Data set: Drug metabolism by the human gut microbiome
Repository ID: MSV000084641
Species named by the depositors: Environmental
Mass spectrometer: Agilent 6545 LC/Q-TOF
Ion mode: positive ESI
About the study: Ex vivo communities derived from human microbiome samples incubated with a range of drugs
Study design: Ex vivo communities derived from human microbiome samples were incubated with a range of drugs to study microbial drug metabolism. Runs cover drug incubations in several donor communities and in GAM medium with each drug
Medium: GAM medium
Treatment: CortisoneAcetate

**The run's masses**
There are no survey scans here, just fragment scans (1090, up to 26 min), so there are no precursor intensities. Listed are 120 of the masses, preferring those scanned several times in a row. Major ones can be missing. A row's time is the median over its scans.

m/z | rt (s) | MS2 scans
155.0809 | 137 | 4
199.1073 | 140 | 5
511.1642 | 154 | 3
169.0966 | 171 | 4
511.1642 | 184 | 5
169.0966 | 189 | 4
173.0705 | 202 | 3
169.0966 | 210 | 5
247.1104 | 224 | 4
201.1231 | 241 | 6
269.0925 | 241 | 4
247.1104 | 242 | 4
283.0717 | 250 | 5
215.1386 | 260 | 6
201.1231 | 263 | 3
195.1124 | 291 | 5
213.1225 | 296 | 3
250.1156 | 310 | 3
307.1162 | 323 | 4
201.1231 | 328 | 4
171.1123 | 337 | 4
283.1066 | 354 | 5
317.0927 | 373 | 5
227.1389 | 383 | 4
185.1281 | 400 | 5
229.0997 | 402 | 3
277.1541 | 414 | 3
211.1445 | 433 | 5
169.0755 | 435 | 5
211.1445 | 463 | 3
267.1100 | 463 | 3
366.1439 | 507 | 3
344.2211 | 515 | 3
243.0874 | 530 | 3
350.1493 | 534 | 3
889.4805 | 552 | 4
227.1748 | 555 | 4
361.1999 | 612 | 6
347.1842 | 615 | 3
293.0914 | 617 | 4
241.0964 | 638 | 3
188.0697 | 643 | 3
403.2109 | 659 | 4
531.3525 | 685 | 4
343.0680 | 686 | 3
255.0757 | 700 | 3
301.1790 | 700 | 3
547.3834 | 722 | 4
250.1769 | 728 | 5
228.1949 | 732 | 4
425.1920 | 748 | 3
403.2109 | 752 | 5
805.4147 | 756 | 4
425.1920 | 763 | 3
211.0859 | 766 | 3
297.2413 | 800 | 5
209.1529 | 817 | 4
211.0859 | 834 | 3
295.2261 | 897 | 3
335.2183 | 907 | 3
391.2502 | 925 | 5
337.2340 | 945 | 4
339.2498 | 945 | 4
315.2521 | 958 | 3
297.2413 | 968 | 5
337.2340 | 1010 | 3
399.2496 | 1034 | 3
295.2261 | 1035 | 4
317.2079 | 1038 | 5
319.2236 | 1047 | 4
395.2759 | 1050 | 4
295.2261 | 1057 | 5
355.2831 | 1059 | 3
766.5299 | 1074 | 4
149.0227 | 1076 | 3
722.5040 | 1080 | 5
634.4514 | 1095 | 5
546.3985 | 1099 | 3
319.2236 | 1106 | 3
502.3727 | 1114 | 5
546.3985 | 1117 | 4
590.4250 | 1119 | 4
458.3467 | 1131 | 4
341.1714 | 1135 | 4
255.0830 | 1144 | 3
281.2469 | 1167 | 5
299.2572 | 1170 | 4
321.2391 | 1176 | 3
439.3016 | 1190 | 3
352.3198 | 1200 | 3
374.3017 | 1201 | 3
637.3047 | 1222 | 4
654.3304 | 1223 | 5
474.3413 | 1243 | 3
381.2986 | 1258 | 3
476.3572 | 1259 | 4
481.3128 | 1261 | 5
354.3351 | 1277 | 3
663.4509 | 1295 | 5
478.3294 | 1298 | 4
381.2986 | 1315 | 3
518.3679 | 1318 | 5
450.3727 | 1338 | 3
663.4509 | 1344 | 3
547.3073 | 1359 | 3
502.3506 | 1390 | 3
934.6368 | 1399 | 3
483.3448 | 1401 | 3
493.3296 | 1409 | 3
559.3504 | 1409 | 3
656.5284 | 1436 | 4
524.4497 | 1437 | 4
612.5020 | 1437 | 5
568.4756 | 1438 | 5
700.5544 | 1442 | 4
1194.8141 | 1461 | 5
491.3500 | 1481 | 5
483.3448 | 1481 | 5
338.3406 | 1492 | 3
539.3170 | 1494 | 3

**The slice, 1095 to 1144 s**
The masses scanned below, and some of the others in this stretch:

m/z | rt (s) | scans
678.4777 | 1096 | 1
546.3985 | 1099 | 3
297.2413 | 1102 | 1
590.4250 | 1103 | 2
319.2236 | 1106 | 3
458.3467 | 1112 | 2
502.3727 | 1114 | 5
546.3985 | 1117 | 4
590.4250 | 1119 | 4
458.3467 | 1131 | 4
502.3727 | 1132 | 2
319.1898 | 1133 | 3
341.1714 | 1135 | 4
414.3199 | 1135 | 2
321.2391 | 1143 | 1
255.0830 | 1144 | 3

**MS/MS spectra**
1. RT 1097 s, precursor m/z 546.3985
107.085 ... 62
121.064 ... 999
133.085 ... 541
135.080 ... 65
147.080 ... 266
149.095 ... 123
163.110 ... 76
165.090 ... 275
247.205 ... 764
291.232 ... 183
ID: [M+NH4]+ of C29H52O8; best candidate, uncertain: CCCCCCCCCc1ccc(OCCOCCOCCOCCOCCOCCOCCO)cc1. (p = 0.53).
Peak assignments:
291.232 C19H31O2+
247.205 C17H27O+
165.090 C10H13O2+
163.110 C11H15O+
149.095 C10H13O+
147.080 C10H11O+
135.080 C9H11O+
121.064 C8H9O+
107.085 C8H11+
Chance of each structure for C29H52O8 [M+NH4]+:
CCCCCCCCCc1ccc(OCCOCCOCCOCCOCCOCCOCCO)cc1 (0.53)
CCCCCCCCCc1ccccc1OCCOCCOCCOCCOCCOCCOCCO (0.05)
none of these (0.42)

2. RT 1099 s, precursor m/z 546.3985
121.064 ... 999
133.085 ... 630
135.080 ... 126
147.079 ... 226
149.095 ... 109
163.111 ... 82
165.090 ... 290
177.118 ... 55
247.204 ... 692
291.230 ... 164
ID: [M+NH4]+ of C29H52O8; best candidate, uncertain: CCCCCCCCCc1ccc(OCCOCCOCCOCCOCCOCCOCCO)cc1. (p = 0.53).
Peak assignments:
291.230 C19H31O2+
247.204 C17H27O+
165.090 C10H13O2+
163.111 C11H15O+
149.095 C10H13O+
147.079 C10H11O+
135.080 C9H11O+
121.064 C8H9O+
Chance of each structure for C29H52O8 [M+NH4]+:
CCCCCCCCCc1ccc(OCCOCCOCCOCCOCCOCCOCCO)cc1 (0.53)
CCCCCCCCCc1ccccc1OCCOCCOCCOCCOCCOCCOCCO (0.05)
none of these (0.42)

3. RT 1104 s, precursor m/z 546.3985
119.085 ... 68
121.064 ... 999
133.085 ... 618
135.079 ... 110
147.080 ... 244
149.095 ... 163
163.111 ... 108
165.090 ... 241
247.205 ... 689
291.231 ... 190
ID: [M+NH4]+ of C29H52O8; a weak lead is CCCCCCCCCc1ccc(OCCOCCOCCOCCOCCOCCOCCO)cc1 or something close to it. (p = 0.50).
Peak assignments:
291.231 C19H31O2+
247.205 C17H27O+
165.090 C10H13O2+
163.111 C11H15O+
149.095 C10H13O+
147.080 C10H11O+
135.079 C9H11O+
121.064 C8H9O+
119.085 C9H11+
Chance of each structure for C29H52O8 [M+NH4]+:
CCCCCCCCCc1ccc(OCCOCCOCCOCCOCCOCCOCCO)cc1 (0.21)
CCCCCCC(C)(C)c1ccc(OCCOCCOCCOCCOCCOCCOCCO)cc1 (0.17)
none of these (0.62)

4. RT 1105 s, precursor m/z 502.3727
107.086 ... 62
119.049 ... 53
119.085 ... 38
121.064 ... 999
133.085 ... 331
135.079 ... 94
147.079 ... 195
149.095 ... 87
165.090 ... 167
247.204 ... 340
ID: [M+NH4]+ of C27H48O7; best candidate, uncertain: CCCCCCCCCc1ccc(OCCOCCOCCOCCOCCOCCO)cc1. (p = 0.64). Likely class: Phenol ethers.
Peak assignments:
247.204 C17H27O+
165.090 C10H13O2+
149.095 C10H13O+
147.079 C10H11O+
135.079 C9H11O+
121.064 C8H9O+
119.049 C8H7O+
107.086 C8H11+
Chance of each structure for C27H48O7 [M+NH4]+:
CCCCCCCCCc1ccc(OCCOCCOCCOCCOCCOCCO)cc1 (0.64)
none of these (0.36)

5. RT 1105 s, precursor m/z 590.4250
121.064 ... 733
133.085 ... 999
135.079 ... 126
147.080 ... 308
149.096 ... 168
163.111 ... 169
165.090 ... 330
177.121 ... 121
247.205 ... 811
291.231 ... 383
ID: C31H60NO9+; most likely C31H56O9 as [M+NH4]+. No structure assigned. (p = 0.94).
Peak assignments:
291.231 C19H31O2+
247.205 C17H27O+
165.090 C10H13O2+
163.111 C11H15O+
149.096 C10H13O+
147.080 C10H11O+
135.079 C9H11O+
121.064 C8H9O+
Chance of each structure for C31H56O9 [M+NH4]+:
CCCCCCCCCc1ccc(OCCOCCOCCOCCOCCOCCOCCOCCO)cc1 (0.48)
CCC(C)CCC(CC)c1ccc(OCCOCCOCCOCCOCCOCCOCCOCCO)cc1 (0.04)
CCCCCCC(C)(C)c1ccc(OCCOCCOCCOCCOCCOCCOCCOCCO)cc1 (0.04)
CCCCC(CCCC)c1ccc(OCCOCCOCCOCCOCCOCCOCCOCCO)cc1 (0.03)
none of these (0.41)

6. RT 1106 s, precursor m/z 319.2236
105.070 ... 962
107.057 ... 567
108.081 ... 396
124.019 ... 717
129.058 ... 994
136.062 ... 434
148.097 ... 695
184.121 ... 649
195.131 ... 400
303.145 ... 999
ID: The ion is C18H32NaO3+. Another ion of the same compound would help confirm this. Much of the strong signal is not assigned to this ion.

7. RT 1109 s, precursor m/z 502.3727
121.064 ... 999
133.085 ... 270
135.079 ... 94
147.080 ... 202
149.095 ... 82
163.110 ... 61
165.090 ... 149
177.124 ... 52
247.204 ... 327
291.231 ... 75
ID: [M+NH4]+ of C27H48O7; best candidate, uncertain: CCCCCCCCCc1ccc(OCCOCCOCCOCCOCCOCCO)cc1. (p = 0.64). Likely class: Phenol ethers.
Peak assignments:
247.204 C17H27O+
165.090 C10H13O2+
163.110 C11H15O+
149.095 C10H13O+
147.080 C10H11O+
135.079 C9H11O+
121.064 C8H9O+
Chance of each structure for C27H48O7 [M+NH4]+:
CCCCCCCCCc1ccc(OCCOCCOCCOCCOCCOCCO)cc1 (0.64)
none of these (0.36)

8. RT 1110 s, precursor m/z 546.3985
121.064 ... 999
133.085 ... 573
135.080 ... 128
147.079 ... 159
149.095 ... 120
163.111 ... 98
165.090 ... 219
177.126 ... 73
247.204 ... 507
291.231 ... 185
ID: [M+NH4]+ of C29H52O8; a weak lead is CCCCCCCCCc1ccc(OCCOCCOCCOCCOCCOCCOCCO)cc1 or something close to it. (p = 0.50).
Peak assignments:
291.231 C19H31O2+
247.204 C17H27O+
177.126 C12H17O+
165.090 C10H13O2+
163.111 C11H15O+
149.095 C10H13O+
147.079 C10H11O+
135.080 C9H11O+
121.064 C8H9O+
Chance of each structure for C29H52O8 [M+NH4]+:
CCCCCCCCCc1ccc(OCCOCCOCCOCCOCCOCCOCCO)cc1 (0.21)
CCCCCCC(C)(C)c1ccc(OCCOCCOCCOCCOCCOCCOCCO)cc1 (0.17)
none of these (0.62)

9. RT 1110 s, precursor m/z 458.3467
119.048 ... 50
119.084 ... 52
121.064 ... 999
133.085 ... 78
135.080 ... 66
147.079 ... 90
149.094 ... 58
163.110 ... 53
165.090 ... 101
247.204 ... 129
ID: [M+NH4]+ of C25H44O6; best candidate, uncertain: CCCCCCCCCc1ccc(OCCOCCOCCOCCOCCO)cc1. (p = 0.64).
Peak assignments:
247.204 C17H27O+
165.090 C10H13O2+
163.110 C11H15O+
147.079 C10H11O+
135.080 C9H11O+
121.064 C8H9O+
119.084 C9H11+
119.048 C8H7O+
Chance of each structure for C25H44O6 [M+NH4]+:
CCCCCCCCCc1ccc(OCCOCCOCCOCCOCCO)cc1 (0.64)
none of these (0.36)

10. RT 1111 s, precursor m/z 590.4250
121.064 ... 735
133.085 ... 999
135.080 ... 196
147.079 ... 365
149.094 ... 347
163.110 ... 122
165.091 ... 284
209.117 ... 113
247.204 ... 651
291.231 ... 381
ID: [M+NH4]+ of C31H56O9; a weak lead is CCCCCCCCCc1ccc(OCCOCCOCCOCCOCCOCCOCCOCCO)cc1 or something close to it. (p = 0.52).
Peak assignments:
291.231 C19H31O2+
247.204 C17H27O+
209.117 C12H17O3+
165.091 C10H13O2+
163.110 C11H15O+
149.094 C10H13O+
147.079 C10H11O+
135.080 C9H11O+
121.064 C8H9O+
Chance of each structure for C31H56O9 [M+NH4]+:
CCCCCCCCCc1ccc(OCCOCCOCCOCCOCCOCCOCCOCCO)cc1 (0.32)
CCCCCCC(C)(C)c1ccc(OCCOCCOCCOCCOCCOCCOCCOCCO)cc1 (0.06)
CCC(C)CCC(CC)c1ccc(OCCOCCOCCOCCOCCOCCOCCOCCO)cc1 (0.04)
CCCCC(CCCC)c1ccc(OCCOCCOCCOCCOCCOCCOCCOCCO)cc1 (0.04)
CCCCCC(C)(CC)c1ccc(OCCOCCOCCOCCOCCOCCOCCOCCO)cc1 (0.03)
none of these (0.51)

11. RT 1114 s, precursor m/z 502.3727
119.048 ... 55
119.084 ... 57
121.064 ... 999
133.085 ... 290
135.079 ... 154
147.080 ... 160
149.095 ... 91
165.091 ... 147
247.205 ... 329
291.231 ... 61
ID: [M+NH4]+ of C27H48O7; best candidate, uncertain: CCCCCCCCCc1ccc(OCCOCCOCCOCCOCCOCCO)cc1. (p = 0.64). Likely class: Phenol ethers.
Peak assignments:
247.205 C17H27O+
165.091 C10H13O2+
149.095 C10H13O+
147.080 C10H11O+
135.079 C9H11O+
121.064 C8H9O+
119.084 C9H11+
119.048 C8H7O+
Chance of each structure for C27H48O7 [M+NH4]+:
CCCCCCCCCc1ccc(OCCOCCOCCOCCOCCOCCO)cc1 (0.64)
none of these (0.36)

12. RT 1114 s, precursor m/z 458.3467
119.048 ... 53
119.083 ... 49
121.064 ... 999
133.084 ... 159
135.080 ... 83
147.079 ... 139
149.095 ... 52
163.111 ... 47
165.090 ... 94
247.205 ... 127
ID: [M+NH4]+ of C25H44O6; best candidate, uncertain: CCCCCCCCCc1ccc(OCCOCCOCCOCCOCCO)cc1. (p = 0.64).
Peak assignments:
247.205 C17H27O+
165.090 C10H13O2+
163.111 C11H15O+
149.095 C10H13O+
147.079 C10H11O+
135.080 C9H11O+
121.064 C8H9O+
119.048 C8H7O+
Chance of each structure for C25H44O6 [M+NH4]+:
CCCCCCCCCc1ccc(OCCOCCOCCOCCOCCO)cc1 (0.64)
none of these (0.36)

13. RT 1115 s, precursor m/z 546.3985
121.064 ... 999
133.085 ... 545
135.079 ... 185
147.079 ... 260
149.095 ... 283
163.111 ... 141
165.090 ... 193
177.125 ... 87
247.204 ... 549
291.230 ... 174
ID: [M+NH4]+ of C29H52O8; a weak lead is CCCCCCCCCc1ccc(OCCOCCOCCOCCOCCOCCOCCO)cc1 or something close to it. (p = 0.50).
Peak assignments:
291.230 C19H31O2+
247.204 C17H27O+
165.090 C10H13O2+
163.111 C11H15O+
149.095 C10H13O+
147.079 C10H11O+
135.079 C9H11O+
121.064 C8H9O+
Chance of each structure for C29H52O8 [M+NH4]+:
CCCCCCCCCc1ccc(OCCOCCOCCOCCOCCOCCOCCO)cc1 (0.21)
CCCCCCC(C)(C)c1ccc(OCCOCCOCCOCCOCCOCCOCCO)cc1 (0.17)
none of these (0.62)

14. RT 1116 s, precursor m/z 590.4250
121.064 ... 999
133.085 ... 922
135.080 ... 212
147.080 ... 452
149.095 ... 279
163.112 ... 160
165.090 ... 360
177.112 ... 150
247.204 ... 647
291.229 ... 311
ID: C31H60NO9+; most likely C31H56O9 as [M+NH4]+. No structure assigned. (p = 0.94).
Peak assignments:
291.229 C19H31O2+
247.204 C17H27O+
165.090 C10H13O2+
163.112 C11H15O+
149.095 C10H13O+
147.080 C10H11O+
135.080 C9H11O+
121.064 C8H9O+
Chance of each structure for C31H56O9 [M+NH4]+:
CCCCCCCCCc1ccc(OCCOCCOCCOCCOCCOCCOCCOCCO)cc1 (0.48)
CCC(C)CCC(CC)c1ccc(OCCOCCOCCOCCOCCOCCOCCOCCO)cc1 (0.04)
CCCCCCC(C)(C)c1ccc(OCCOCCOCCOCCOCCOCCOCCOCCO)cc1 (0.04)
CCCCC(CCCC)c1ccc(OCCOCCOCCOCCOCCOCCOCCOCCO)cc1 (0.03)
none of these (0.41)

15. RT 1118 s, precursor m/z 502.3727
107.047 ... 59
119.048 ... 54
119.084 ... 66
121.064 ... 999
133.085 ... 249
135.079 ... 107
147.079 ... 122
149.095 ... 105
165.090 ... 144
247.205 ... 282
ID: [M+NH4]+ of C27H48O7; best candidate, uncertain: CCCCCCCCCc1ccc(OCCOCCOCCOCCOCCOCCO)cc1. (p = 0.64). Likely class: Phenol ethers.
Peak assignments:
247.205 C17H27O+
165.090 C10H13O2+
149.095 C10H13O+
147.079 C10H11O+
135.079 C9H11O+
121.064 C8H9O+
119.084 C9H11+
119.048 C8H7O+
Chance of each structure for C27H48O7 [M+NH4]+:
CCCCCCCCCc1ccc(OCCOCCOCCOCCOCCOCCO)cc1 (0.64)
none of these (0.36)

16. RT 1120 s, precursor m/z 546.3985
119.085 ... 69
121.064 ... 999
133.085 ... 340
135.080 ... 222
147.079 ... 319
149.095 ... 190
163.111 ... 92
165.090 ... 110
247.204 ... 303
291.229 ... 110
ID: [M+NH4]+ of C29H52O8; best candidate, uncertain: CCCCCCCCCc1ccc(OCCOCCOCCOCCOCCOCCOCCO)cc1. (p = 0.53).
Peak assignments:
291.229 C19H31O2+
247.204 C17H27O+
165.090 C10H13O2+
163.111 C11H15O+
149.095 C10H13O+
147.079 C10H11O+
135.080 C9H11O+
121.064 C8H9O+
119.085 C9H11+
Chance of each structure for C29H52O8 [M+NH4]+:
CCCCCCCCCc1ccc(OCCOCCOCCOCCOCCOCCOCCO)cc1 (0.53)
CCCCCCCCCc1ccccc1OCCOCCOCCOCCOCCOCCOCCO (0.05)
none of these (0.42)

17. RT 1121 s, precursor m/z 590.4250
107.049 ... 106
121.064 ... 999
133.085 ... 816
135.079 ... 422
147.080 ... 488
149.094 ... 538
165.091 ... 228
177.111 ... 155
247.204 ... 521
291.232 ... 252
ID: Tentative composition C31H60NO9+. (p = 0.60).
Peak assignments:
291.232 C19H31O2+
247.204 C17H27O+
165.091 C10H13O2+
149.094 C10H13O+
147.080 C10H11O+
135.079 C9H11O+
121.064 C8H9O+
107.049 C7H7O+
Chance of each structure for C31H56O9 [M+NH4]+:
CCCCCCCCCc1ccc(OCCOCCOCCOCCOCCOCCOCCOCCO)cc1 (0.38)
none of these (0.62)

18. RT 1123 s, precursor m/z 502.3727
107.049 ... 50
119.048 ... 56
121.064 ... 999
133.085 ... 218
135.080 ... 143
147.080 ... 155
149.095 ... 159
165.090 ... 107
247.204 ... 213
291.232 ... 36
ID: [M+NH4]+ of C27H48O7; best candidate, uncertain: CCCCCCCCCc1ccc(OCCOCCOCCOCCOCCOCCO)cc1. (p = 0.64). Likely class: Phenol ethers.
Peak assignments:
247.204 C17H27O+
165.090 C10H13O2+
149.095 C10H13O+
147.080 C10H11O+
135.080 C9H11O+
121.064 C8H9O+
119.048 C8H7O+
107.049 C7H7O+
Chance of each structure for C27H48O7 [M+NH4]+:
CCCCCCCCCc1ccc(OCCOCCOCCOCCOCCOCCO)cc1 (0.64)
none of these (0.36)

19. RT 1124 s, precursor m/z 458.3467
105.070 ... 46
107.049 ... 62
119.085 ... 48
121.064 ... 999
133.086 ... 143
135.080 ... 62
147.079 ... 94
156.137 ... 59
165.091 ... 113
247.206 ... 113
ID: [M+NH4]+ of C25H44O6; best candidate, uncertain: CCCCCCCCCc1ccc(OCCOCCOCCOCCOCCO)cc1. (p = 0.63).
Peak assignments:
247.206 C17H27O+
165.091 C10H13O2+
156.137 C9H18NO+
147.079 C10H11O+
135.080 C9H11O+
121.064 C8H9O+
119.085 C9H11+
107.049 C7H7O+
105.070 C8H9+
Chance of each structure for C25H44O6 [M+NH4]+:
CCCCCCCCCc1ccc(OCCOCCOCCOCCOCCO)cc1 (0.63)
none of these (0.37)

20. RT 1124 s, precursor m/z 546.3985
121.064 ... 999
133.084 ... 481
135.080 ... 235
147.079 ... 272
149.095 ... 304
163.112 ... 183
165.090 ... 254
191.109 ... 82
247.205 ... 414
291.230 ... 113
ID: C29H56NO8+; most likely C29H52O8 as [M+NH4]+. No structure assigned. A better scan would help confirm this. (p = 0.90).
Peak assignments:
291.230 C19H31O2+
247.205 C17H27O+
165.090 C10H13O2+
163.112 C11H15O+
149.095 C10H13O+
147.079 C10H11O+
135.080 C9H11O+
121.064 C8H9O+
Chance of each structure for C29H52O8 [M+NH4]+:
CCCCCCCCCc1ccc(OCCOCCOCCOCCOCCOCCOCCO)cc1 (0.47)
CCCCCCCCCc1ccccc1OCCOCCOCCOCCOCCOCCOCCO (0.05)
none of these (0.48)

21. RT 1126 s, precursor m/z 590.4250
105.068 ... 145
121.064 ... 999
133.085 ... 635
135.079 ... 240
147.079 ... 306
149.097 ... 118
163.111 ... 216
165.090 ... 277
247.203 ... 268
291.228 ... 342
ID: [M+NH4]+ of C31H56O9; best candidate, uncertain: CCCCCCCCCc1ccc(OCCOCCOCCOCCOCCOCCOCCOCCO)cc1. (p = 0.63).
Peak assignments:
291.228 C19H31O2+
247.203 C17H27O+
165.090 C10H13O2+
163.111 C11H15O+
147.079 C10H11O+
135.079 C9H11O+
121.064 C8H9O+
105.068 C8H9+
Chance of each structure for C31H56O9 [M+NH4]+:
CCCCCCCCCc1ccc(OCCOCCOCCOCCOCCOCCOCCOCCO)cc1 (0.63)
CCCCCCCCCc1ccccc1OCCOCCOCCOCCOCCOCCOCCOCCO (0.08)
CCC(C)CCC(CC)c1ccc(OCCOCCOCCOCCOCCOCCOCCOCCO)cc1 (0.07)
none of these (0.22)

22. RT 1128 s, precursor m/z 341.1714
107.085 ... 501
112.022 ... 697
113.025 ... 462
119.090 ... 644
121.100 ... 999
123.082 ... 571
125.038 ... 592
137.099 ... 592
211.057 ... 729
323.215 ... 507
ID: Tentative composition C19H26NaO4+. Much of the strong signal is not assigned to this ion.

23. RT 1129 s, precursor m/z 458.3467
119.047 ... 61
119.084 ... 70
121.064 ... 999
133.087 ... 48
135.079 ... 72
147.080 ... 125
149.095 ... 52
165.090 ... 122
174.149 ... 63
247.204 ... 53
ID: [M+NH4]+ of C25H44O6; best candidate, uncertain: CCCCCCCCCc1ccc(OCCOCCOCCOCCOCCO)cc1. (p = 0.63).
Peak assignments:
247.204 C17H27O+
174.149 C9H20NO2+
165.090 C10H13O2+
149.095 C10H13O+
147.080 C10H11O+
135.079 C9H11O+
121.064 C8H9O+
119.084 C9H11+
Chance of each structure for C25H44O6 [M+NH4]+:
CCCCCCCCCc1ccc(OCCOCCOCCOCCOCCO)cc1 (0.63)
none of these (0.37)

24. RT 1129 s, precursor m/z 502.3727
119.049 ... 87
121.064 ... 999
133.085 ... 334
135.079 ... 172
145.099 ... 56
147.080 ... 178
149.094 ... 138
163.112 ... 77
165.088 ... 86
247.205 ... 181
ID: [M+NH4]+ of C27H48O7; best candidate, uncertain: CCCCCCCCCc1ccc(OCCOCCOCCOCCOCCOCCO)cc1. (p = 0.63).
Peak assignments:
247.205 C17H27O+
163.112 C11H15O+
147.080 C10H11O+
135.079 C9H11O+
121.064 C8H9O+
119.049 C8H7O+
Chance of each structure for C27H48O7 [M+NH4]+:
CCCCCCCCCc1ccc(OCCOCCOCCOCCOCCOCCO)cc1 (0.63)
none of these (0.37)

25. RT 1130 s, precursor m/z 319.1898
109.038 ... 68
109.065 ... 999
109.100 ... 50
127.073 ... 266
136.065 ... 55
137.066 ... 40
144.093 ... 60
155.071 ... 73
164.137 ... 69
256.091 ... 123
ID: C19H27O4+; most likely C19H26O4 as [M+H]+. No structure assigned. (p = 0.70).
Peak assignments:
109.100 C8H13+
109.065 C7H9O+

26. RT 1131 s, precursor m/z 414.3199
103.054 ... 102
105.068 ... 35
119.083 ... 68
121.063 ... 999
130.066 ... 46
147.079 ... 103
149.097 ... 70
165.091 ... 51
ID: Small ions: 165.091 C10H13O2+, 103.054 C8H7+.

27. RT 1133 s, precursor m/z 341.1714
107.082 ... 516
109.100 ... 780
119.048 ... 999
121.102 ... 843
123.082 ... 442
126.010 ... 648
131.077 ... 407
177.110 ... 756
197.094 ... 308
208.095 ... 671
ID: Appears at about the same time as scan 25, and the two masses fit one molecule, C19H26O4, as [M+H]+ there and [M+Na]+ here. That would make the ion C19H26NaO4+.
Peak assignments:
197.094 C14H13O+
119.048 C8H7O+
109.100 C8H13+

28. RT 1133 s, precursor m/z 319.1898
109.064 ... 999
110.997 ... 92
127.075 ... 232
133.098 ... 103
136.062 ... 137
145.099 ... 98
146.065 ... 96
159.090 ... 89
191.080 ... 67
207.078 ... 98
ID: C19H27O4+; most likely C19H26O4 as [M+H]+. No structure assigned. (p = 0.78).
Peak assignments:
145.099 C11H13+
127.075 C7H11O2+
109.064 C7H9O+

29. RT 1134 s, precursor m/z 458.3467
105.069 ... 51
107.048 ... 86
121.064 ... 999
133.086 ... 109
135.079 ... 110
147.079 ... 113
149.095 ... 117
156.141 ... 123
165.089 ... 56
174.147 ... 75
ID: [M+NH4]+ of C25H44O6; best candidate, uncertain: CCCCCCCCCc1ccc(OCCOCCOCCOCCOCCO)cc1. (p = 0.63).
Peak assignments:
174.147 C9H20NO2+
165.089 C10H13O2+
149.095 C10H13O+
147.079 C10H11O+
135.079 C9H11O+
121.064 C8H9O+
107.048 C7H7O+
105.069 C8H9+
Chance of each structure for C25H44O6 [M+NH4]+:
CCCCCCCCCc1ccc(OCCOCCOCCOCCOCCO)cc1 (0.63)
none of these (0.37)

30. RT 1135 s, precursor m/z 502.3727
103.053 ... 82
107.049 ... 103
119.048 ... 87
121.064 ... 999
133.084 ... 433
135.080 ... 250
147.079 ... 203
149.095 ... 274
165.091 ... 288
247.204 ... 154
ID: [M+NH4]+ of C27H48O7; best candidate, uncertain: CCCCCCCCCc1ccc(OCCOCCOCCOCCOCCOCCO)cc1. (p = 0.62). Likely class: Phenol ethers.
Peak assignments:
247.204 C17H27O+
165.091 C10H13O2+
149.095 C10H13O+
147.079 C10H11O+
135.080 C9H11O+
121.064 C8H9O+
119.048 C8H7O+
107.049 C7H7O+
103.053 C8H7+
Chance of each structure for C27H48O7 [M+NH4]+:
CCCCCCCCCc1ccc(OCCOCCOCCOCCOCCOCCO)cc1 (0.62)
none of these (0.38)

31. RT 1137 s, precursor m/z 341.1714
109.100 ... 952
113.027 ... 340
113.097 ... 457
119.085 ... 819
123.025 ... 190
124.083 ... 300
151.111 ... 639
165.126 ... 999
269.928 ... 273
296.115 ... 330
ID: Appears at about the same time as scan 25, and together they fit one molecule, C19H26O4, as [M+H]+ there and [M+Na]+ here. That would make the ion C19H26NaO4+.
Peak assignments:
165.126 C11H17O+
151.111 C10H15O+
119.085 C9H11+
113.097 C7H13O+
109.100 C8H13+

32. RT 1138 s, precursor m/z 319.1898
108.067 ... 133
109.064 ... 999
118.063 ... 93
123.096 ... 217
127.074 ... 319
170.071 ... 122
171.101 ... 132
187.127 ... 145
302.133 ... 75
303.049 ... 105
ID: C19H27O4+; most likely C19H26O4 as [M+H]+. No structure assigned. (p = 0.72).
Peak assignments:
171.101 C9H15O3+
170.071 C12H10O+•
127.074 C7H11O2+
109.064 C7H9O+

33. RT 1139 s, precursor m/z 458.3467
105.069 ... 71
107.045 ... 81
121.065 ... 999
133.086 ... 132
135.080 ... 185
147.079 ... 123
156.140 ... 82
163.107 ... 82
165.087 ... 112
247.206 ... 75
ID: [M+NH4]+ of C25H44O6; best candidate, uncertain: CCCCCCCCCc1ccc(OCCOCCOCCOCCOCCO)cc1. (p = 0.62).
Peak assignments:
247.206 C17H27O+
147.079 C10H11O+
135.080 C9H11O+
121.065 C8H9O+
105.069 C8H9+
Chance of each structure for C25H44O6 [M+NH4]+:
CCCCCCCCCc1ccc(OCCOCCOCCOCCOCCO)cc1 (0.62)
none of these (0.38)

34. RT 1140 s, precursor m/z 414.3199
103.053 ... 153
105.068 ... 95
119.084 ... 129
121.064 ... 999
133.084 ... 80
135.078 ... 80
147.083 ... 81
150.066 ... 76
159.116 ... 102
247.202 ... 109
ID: Small ions: 159.116 C12H15+, 119.084 C9H11+.

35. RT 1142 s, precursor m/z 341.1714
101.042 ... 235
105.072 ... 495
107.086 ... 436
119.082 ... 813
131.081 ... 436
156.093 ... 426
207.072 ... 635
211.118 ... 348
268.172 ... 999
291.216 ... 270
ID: This mass peaks at the same time as that of scan 25, and together they fit one molecule, C19H26O4, as [M+H]+ there and [M+Na]+ here. So this ion is probably C19H26NaO4+.

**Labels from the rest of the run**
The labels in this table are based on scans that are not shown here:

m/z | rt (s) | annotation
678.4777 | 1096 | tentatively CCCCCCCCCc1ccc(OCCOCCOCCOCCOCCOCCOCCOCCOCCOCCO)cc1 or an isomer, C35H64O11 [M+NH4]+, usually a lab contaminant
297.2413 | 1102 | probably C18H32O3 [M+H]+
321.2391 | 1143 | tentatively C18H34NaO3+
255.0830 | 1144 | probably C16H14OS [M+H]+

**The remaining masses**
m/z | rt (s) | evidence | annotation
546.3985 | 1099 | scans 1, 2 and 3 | tentatively CCCCCCCCCc1ccc(OCCOCCOCCOCCOCCOCCOCCO)cc1, C29H52O8 [M+NH4]+, usually a lab contaminant
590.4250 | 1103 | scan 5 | probably C31H56O9 [M+NH4]+, in a PEG-type series, so probably a contaminant
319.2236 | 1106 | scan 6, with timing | probably [M+Na]+ of the molecule that gives 297.2413 (C18H32O3)
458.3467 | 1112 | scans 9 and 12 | tentatively CCCCCCCCCc1ccc(OCCOCCOCCOCCOCCO)cc1, C25H44O6 [M+NH4]+, usually a lab contaminant
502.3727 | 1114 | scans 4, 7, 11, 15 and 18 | tentatively CCCCCCCCCc1ccc(OCCOCCOCCOCCOCCOCCO)cc1, C27H48O7 [M+NH4]+, usually a lab contaminant
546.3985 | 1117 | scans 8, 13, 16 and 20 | tentatively CCCCCCCCCc1ccc(OCCOCCOCCOCCOCCOCCOCCO)cc1 or an isomer, C29H52O8 [M+NH4]+, usually a lab contaminant
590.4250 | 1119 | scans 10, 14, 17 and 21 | tentatively CCCCCCCCCc1ccc(OCCOCCOCCOCCOCCOCCOCCOCCO)cc1 or an isomer, C31H56O9 [M+NH4]+, usually a lab contaminant
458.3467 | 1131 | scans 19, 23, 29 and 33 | tentatively CCCCCCCCCc1ccc(OCCOCCOCCOCCOCCO)cc1, C25H44O6 [M+NH4]+, usually a lab contaminant
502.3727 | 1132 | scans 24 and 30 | tentatively CCCCCCCCCc1ccc(OCCOCCOCCOCCOCCOCCO)cc1, C27H48O7 [M+NH4]+, usually a lab contaminant
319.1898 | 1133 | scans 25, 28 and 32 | probably C19H26O4 [M+H]+
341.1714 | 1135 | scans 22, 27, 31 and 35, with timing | probably [M+Na]+ of the molecule that gives 319.1898 (C19H26O4)
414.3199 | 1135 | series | likely an ethoxylated polymer, in a series with steps of C2H4O

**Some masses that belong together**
- At 1102 s, 2 masses probably come from one molecule, C18H32O3: 297.2413 [M+H]+ and 319.2236 [M+Na]+.
- At 1133 s, 2 masses probably come from one molecule, C19H26O4: 319.1898 [M+H]+ and 341.1714 [M+Na]+.